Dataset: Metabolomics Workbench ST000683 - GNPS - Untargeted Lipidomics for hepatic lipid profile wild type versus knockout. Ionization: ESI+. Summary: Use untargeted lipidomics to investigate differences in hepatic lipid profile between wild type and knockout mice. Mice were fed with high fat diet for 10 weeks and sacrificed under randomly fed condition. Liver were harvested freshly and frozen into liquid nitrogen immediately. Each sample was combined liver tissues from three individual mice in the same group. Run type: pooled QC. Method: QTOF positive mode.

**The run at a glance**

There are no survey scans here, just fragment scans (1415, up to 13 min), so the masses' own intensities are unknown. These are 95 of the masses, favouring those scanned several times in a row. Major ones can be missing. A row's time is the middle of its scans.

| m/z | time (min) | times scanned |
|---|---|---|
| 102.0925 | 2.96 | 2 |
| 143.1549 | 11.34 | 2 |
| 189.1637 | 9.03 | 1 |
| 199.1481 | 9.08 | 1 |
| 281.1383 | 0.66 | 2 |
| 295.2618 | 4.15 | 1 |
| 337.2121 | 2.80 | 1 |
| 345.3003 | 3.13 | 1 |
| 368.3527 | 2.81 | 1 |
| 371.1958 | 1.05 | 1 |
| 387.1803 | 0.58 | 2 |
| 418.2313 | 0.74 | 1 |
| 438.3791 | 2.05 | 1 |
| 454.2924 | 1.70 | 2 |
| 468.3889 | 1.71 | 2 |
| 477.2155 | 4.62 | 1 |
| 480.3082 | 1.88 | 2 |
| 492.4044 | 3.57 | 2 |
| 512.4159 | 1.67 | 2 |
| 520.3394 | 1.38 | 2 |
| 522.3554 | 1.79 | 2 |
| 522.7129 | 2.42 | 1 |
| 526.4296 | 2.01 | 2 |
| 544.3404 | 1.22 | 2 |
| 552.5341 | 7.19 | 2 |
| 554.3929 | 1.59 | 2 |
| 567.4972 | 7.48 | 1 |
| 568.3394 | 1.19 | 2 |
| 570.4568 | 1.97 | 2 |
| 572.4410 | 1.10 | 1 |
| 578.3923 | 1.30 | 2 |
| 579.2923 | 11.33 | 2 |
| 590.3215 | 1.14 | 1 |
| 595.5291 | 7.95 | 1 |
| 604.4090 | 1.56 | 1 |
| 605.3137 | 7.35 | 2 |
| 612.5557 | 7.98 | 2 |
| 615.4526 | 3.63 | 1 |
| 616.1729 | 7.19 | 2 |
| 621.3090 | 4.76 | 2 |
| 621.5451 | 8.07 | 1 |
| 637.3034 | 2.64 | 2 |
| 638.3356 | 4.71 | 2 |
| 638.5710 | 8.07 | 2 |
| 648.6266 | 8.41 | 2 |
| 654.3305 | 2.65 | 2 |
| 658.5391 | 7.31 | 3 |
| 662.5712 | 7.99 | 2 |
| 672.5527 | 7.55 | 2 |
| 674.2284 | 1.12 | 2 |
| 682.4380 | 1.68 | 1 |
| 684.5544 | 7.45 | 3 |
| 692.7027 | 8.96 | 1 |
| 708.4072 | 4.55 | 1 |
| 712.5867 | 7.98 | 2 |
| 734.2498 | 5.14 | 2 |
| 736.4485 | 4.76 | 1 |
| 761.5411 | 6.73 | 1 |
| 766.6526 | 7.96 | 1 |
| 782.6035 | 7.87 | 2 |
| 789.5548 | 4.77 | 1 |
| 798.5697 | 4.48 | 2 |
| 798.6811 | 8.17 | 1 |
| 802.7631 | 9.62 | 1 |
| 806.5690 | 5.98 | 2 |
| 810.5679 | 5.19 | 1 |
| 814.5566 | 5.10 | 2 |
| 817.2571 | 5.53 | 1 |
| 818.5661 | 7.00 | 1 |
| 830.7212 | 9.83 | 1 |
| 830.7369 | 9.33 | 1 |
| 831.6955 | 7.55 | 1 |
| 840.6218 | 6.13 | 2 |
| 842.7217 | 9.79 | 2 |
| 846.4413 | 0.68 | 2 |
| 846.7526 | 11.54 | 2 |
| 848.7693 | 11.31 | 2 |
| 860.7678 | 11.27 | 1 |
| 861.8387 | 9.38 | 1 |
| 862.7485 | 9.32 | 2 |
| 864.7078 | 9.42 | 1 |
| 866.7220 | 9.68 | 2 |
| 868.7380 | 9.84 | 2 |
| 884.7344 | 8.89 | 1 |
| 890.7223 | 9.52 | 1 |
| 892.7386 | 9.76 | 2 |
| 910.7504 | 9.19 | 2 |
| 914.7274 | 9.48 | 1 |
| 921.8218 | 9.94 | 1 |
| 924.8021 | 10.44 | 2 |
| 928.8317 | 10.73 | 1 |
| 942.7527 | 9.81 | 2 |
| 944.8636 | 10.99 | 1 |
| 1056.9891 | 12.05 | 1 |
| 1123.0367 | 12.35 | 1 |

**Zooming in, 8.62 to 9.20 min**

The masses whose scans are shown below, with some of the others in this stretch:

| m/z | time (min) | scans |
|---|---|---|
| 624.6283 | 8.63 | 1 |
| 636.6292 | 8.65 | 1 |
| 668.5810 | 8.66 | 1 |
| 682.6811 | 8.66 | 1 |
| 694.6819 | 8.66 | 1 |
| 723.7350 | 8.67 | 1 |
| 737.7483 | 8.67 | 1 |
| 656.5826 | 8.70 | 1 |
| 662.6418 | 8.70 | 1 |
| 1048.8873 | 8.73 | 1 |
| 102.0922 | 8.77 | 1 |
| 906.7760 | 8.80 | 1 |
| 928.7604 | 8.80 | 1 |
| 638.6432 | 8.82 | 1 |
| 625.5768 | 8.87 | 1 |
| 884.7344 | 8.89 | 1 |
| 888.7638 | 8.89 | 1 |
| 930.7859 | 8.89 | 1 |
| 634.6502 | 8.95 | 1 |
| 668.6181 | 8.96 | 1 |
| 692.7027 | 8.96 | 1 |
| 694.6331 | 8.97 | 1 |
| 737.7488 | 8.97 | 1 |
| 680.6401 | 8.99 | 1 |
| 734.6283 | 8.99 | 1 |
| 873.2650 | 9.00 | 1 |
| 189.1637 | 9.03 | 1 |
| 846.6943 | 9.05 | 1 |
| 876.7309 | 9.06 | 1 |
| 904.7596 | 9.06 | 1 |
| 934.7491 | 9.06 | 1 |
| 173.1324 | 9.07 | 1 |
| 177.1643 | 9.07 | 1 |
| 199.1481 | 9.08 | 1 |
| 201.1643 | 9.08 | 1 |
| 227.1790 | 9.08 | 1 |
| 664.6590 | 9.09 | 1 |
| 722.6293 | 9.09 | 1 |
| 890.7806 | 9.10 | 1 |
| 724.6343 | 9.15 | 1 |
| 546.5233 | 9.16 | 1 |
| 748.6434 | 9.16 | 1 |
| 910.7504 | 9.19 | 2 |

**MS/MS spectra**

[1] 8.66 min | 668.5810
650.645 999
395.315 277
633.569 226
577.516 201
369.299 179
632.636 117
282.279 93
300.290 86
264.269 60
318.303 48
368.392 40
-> The ion is C40H78NO6+. A better scan would help confirm this.

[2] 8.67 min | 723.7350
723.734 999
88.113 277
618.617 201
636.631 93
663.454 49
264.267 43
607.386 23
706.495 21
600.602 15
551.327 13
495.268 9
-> By mass alone: 88.113 C5H14N+. Formula candidates: C46H95N2O3+, score 0.41.

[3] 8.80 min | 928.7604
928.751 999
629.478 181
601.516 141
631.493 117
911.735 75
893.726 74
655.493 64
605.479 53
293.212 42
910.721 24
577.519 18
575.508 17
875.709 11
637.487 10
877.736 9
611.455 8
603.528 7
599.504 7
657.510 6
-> Mass differences fit NH3 to 911.735, H2O + NH3 to 893.726. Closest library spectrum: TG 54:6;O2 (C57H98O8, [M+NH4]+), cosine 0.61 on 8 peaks; too weak to name it. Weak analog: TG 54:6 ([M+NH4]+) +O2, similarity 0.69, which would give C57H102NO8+.

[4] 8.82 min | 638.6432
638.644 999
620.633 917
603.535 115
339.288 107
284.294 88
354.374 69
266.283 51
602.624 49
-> Likely the lipid Cer 41:0;O2 (C41H83NO3, [M+H]+).
Fragment ions:
638.644 precursor
620.633 C41H82NO2+ (loss of H2O)
602.624 C41H80NO+ (loss of 2 H2O)
354.374 C23H48NO+
339.288 C21H39O3+
284.294 C18H38NO+
266.283 C18H36N+

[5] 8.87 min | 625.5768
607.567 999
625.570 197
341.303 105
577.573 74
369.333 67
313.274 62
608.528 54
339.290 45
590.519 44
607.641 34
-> Best ion formula, uncertain: C39H77O5+.
Fragment ions:
625.570 precursor
607.567 C39H75O4+ (loss of H2O)
341.303 C21H41O3+
339.290 C21H39O3+
313.274 C19H37O3+

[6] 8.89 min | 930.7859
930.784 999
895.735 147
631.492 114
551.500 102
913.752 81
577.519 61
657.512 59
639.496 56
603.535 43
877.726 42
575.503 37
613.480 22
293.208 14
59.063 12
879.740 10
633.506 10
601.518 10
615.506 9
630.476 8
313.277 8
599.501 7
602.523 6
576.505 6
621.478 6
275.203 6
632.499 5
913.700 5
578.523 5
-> Best ion formula, uncertain: C54H109NO8P+.
Fragment ions:
930.784 precursor
639.496 C34H72O8P+
613.480 C32H70O8P+
577.519 C37H69O4+

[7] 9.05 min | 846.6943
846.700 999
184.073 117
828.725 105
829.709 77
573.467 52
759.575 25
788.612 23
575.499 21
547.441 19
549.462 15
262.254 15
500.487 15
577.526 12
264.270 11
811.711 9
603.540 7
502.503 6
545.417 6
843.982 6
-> PC 40:0, C48H96NO8P, [M+H]+; phosphatidylcholine by its class-specific fragments.
Fragment ions:
846.700 precursor
788.612 C44H87NO8P+ (loss of C4H10)
573.467 C33H66O5P+
549.462 C31H66O5P+
264.270 C18H34N+
262.254 C18H32N+
184.073 C5H15NO4P+

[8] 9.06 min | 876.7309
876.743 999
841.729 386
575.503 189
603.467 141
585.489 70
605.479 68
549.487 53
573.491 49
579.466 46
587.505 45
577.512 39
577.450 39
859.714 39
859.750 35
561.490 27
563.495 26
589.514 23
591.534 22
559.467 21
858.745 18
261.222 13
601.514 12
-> Best ion formula, uncertain: C53H98NO8+.

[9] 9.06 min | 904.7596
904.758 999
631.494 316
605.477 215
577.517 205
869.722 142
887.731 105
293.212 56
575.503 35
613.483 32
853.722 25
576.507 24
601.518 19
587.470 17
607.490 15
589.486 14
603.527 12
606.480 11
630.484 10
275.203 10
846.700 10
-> Best ion formula, uncertain: C55H102NO8+.
Fragment ions:
904.758 precursor
887.731 C55H99O8+ (loss of NH3)
869.722 C55H97O7+ (loss of H2O + NH3)
631.494 C39H67O6+
607.490 C37H67O6+
605.477 C37H65O6+
601.518 C39H69O4+
589.486 C37H65O5+
587.470 C37H63O5+
577.517 C37H69O4+
575.503 C37H67O4+
293.212 C18H29O3+

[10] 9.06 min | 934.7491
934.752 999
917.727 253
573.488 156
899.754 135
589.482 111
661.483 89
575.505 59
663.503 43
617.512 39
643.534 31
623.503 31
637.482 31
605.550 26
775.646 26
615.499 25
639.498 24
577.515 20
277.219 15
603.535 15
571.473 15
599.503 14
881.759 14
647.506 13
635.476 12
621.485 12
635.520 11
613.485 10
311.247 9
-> Best ion formula, uncertain: C57H101NNaO7+. Another ion of the same compound would help confirm this.
Fragment ions:
934.752 precursor
917.727 C57H98NaO7+ (loss of NH3)
881.759 C57H101O6+ (loss of NNaO)
661.483 C41H66NaO5+
647.506 C41H68NaO4+
643.534 C41H71O5+
635.520 C37H72NaO6+
577.515 C35H70NaO4+
575.505 C37H67O4+

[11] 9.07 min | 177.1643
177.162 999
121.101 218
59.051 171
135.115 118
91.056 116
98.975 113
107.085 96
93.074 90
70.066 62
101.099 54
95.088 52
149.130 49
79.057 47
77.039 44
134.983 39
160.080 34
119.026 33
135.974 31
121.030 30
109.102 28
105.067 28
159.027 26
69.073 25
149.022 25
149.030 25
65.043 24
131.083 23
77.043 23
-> Mass differences fit C4H8 to 121.101, C5H8 to 109.102. By mass alone: 121.101 C9H13+, 109.102 C8H13+, 107.085 C8H11+, 77.039 C6H5+.

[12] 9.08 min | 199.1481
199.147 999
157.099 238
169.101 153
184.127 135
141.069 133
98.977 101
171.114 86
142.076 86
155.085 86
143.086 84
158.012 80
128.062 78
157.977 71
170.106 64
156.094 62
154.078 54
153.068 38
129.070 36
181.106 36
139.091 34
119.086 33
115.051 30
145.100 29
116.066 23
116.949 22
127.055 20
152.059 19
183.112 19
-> The ion is C15H19+. A better scan would help confirm this.

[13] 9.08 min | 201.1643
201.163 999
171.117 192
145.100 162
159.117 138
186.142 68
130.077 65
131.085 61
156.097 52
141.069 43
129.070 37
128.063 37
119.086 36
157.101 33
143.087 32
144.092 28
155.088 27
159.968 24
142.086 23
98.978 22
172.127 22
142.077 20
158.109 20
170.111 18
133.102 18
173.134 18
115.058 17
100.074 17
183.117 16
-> The ion is C15H21+.
Fragment ions:
201.163 precursor
171.117 C13H15+ (loss of C2H6)
159.117 C12H15+ (loss of C3H6)
158.109 C12H14+•
157.101 C12H13+ (loss of C3H8)
144.092 C11H12+•
143.087 C11H11+ (loss of C4H10)
133.102 C10H13+ (loss of C5H8)
131.085 C10H11+ (loss of C5H10)
129.070 C10H9+ (loss of C5H12)
119.086 C9H11+ (loss of C6H10)

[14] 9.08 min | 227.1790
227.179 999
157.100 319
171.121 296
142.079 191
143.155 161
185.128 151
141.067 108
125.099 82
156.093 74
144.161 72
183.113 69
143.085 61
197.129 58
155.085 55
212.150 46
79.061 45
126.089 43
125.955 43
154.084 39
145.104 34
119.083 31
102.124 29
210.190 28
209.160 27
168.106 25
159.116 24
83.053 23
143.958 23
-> Best ion formula, uncertain: C17H23+. A better scan would help confirm this.

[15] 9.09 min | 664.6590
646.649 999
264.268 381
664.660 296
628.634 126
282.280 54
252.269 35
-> ceramide; Cer 18:1;O2/25:0; C43H85NO3; [M+H]+.
Fragment ions:
664.660 precursor
646.649 C43H84NO2+ (loss of H2O)
282.280 C18H36NO+
264.268 C18H34N+

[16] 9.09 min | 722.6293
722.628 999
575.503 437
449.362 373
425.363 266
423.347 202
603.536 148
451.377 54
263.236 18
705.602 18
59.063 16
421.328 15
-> [M+NH4]+ of TG 41:2, C44H80O6 (rule-based lipid annotation). Sum composition; the individual chains are not resolved.
Fragment ions:
722.628 precursor
705.602 C44H81O6+ (loss of NH3)
603.536 C39H71O4+
575.503 C37H67O4+
451.377 C28H51O4+
449.362 C28H49O4+
425.363 C26H49O4+
423.347 C26H47O4+
263.236 C18H31O+

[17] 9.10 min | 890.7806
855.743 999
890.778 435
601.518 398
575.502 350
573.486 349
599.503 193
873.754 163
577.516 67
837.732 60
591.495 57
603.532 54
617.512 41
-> Likely formula C55H100O7 ([M+NH4]+, ion C55H104NO7+). Likely class: Glycerolipids.
Fragment ions:
890.778 precursor
873.754 C55H101O7+ (loss of NH3)
855.743 C55H99O6+ (loss of H2O + NH3)
837.732 C55H97O5+ (loss of 2 H2O + NH3)
617.512 C39H69O5+
603.532 C39H71O4+
601.518 C39H69O4+
591.495 C37H67O5+
577.516 C37H69O4+
575.502 C37H67O4+
573.486 C37H65O4+

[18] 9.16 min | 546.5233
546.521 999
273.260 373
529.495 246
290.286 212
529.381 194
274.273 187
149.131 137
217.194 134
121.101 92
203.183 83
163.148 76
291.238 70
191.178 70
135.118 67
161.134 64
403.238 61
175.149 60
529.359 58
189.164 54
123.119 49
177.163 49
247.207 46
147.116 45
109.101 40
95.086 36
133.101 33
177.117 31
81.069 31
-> By mass alone: 163.148 C12H19+, 161.134 C12H17+, 133.101 C10H13+, 121.101 C9H13+, 109.101 C8H13+, 95.086 C7H11+.

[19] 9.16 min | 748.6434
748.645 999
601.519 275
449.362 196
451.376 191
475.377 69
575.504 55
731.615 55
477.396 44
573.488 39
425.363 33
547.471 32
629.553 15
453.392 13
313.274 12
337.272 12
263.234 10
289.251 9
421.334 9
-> triacylglycerol; TG 43:3; C46H82O6; [M+NH4]+.
Fragment ions:
748.645 precursor
731.615 C46H83O6+ (loss of NH3)
629.553 C41H73O4+
601.519 C39H69O4+
575.504 C37H67O4+
573.488 C37H65O4+
547.471 C35H63O4+
477.396 C30H53O4+
475.377 C30H51O4+
453.392 C28H53O4+
451.376 C28H51O4+
449.362 C28H49O4+
425.363 C26H49O4+
313.274 C19H37O3+

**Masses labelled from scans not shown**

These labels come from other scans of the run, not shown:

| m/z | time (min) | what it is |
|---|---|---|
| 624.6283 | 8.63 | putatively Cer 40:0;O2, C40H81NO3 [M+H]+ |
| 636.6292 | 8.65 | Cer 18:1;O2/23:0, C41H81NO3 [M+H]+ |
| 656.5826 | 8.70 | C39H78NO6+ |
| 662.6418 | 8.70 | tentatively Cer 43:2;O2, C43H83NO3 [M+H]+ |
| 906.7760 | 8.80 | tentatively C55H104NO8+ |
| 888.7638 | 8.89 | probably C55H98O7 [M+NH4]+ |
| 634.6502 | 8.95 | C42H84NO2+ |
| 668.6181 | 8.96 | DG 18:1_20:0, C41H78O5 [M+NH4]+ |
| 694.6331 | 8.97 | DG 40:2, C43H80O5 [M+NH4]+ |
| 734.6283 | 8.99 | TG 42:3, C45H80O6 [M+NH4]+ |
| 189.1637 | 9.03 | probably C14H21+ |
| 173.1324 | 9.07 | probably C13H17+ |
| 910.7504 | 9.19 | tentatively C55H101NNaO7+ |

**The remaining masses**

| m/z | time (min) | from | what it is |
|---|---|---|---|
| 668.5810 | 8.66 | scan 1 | probably C40H78NO6+ |
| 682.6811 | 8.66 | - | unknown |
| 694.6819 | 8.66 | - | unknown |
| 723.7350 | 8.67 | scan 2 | unknown |
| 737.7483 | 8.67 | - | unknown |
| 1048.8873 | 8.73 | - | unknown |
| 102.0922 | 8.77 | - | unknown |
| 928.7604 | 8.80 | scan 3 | unknown |
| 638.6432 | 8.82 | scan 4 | likely Cer 41:0;O2, C41H83NO3 [M+H]+ |
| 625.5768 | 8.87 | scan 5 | tentatively C39H77O5+ |
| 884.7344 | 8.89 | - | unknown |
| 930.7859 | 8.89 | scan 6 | tentatively C54H109NO8P+ |
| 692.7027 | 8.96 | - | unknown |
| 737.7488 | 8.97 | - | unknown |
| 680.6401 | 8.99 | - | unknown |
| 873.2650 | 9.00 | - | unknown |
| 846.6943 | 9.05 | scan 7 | PC 40:0, C48H96NO8P [M+H]+ |
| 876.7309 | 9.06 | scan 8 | tentatively C53H98NO8+ |
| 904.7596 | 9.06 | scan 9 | tentatively C55H102NO8+ |
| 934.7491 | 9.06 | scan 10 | tentatively C57H101NNaO7+ |
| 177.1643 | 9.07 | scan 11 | unknown |
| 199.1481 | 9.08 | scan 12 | probably C15H19+ |
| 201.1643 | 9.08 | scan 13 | C15H21+ |
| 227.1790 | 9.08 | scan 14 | tentatively C17H23+ |
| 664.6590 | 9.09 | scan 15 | Cer 18:1;O2/25:0, C43H85NO3 [M+H]+ |
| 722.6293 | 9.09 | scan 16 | TG 41:2, C44H80O6 [M+NH4]+ |
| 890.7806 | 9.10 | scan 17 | probably C55H100O7 [M+NH4]+ |
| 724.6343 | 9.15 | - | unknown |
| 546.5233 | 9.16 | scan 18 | unknown |
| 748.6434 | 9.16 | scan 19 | TG 43:3, C46H82O6 [M+NH4]+ |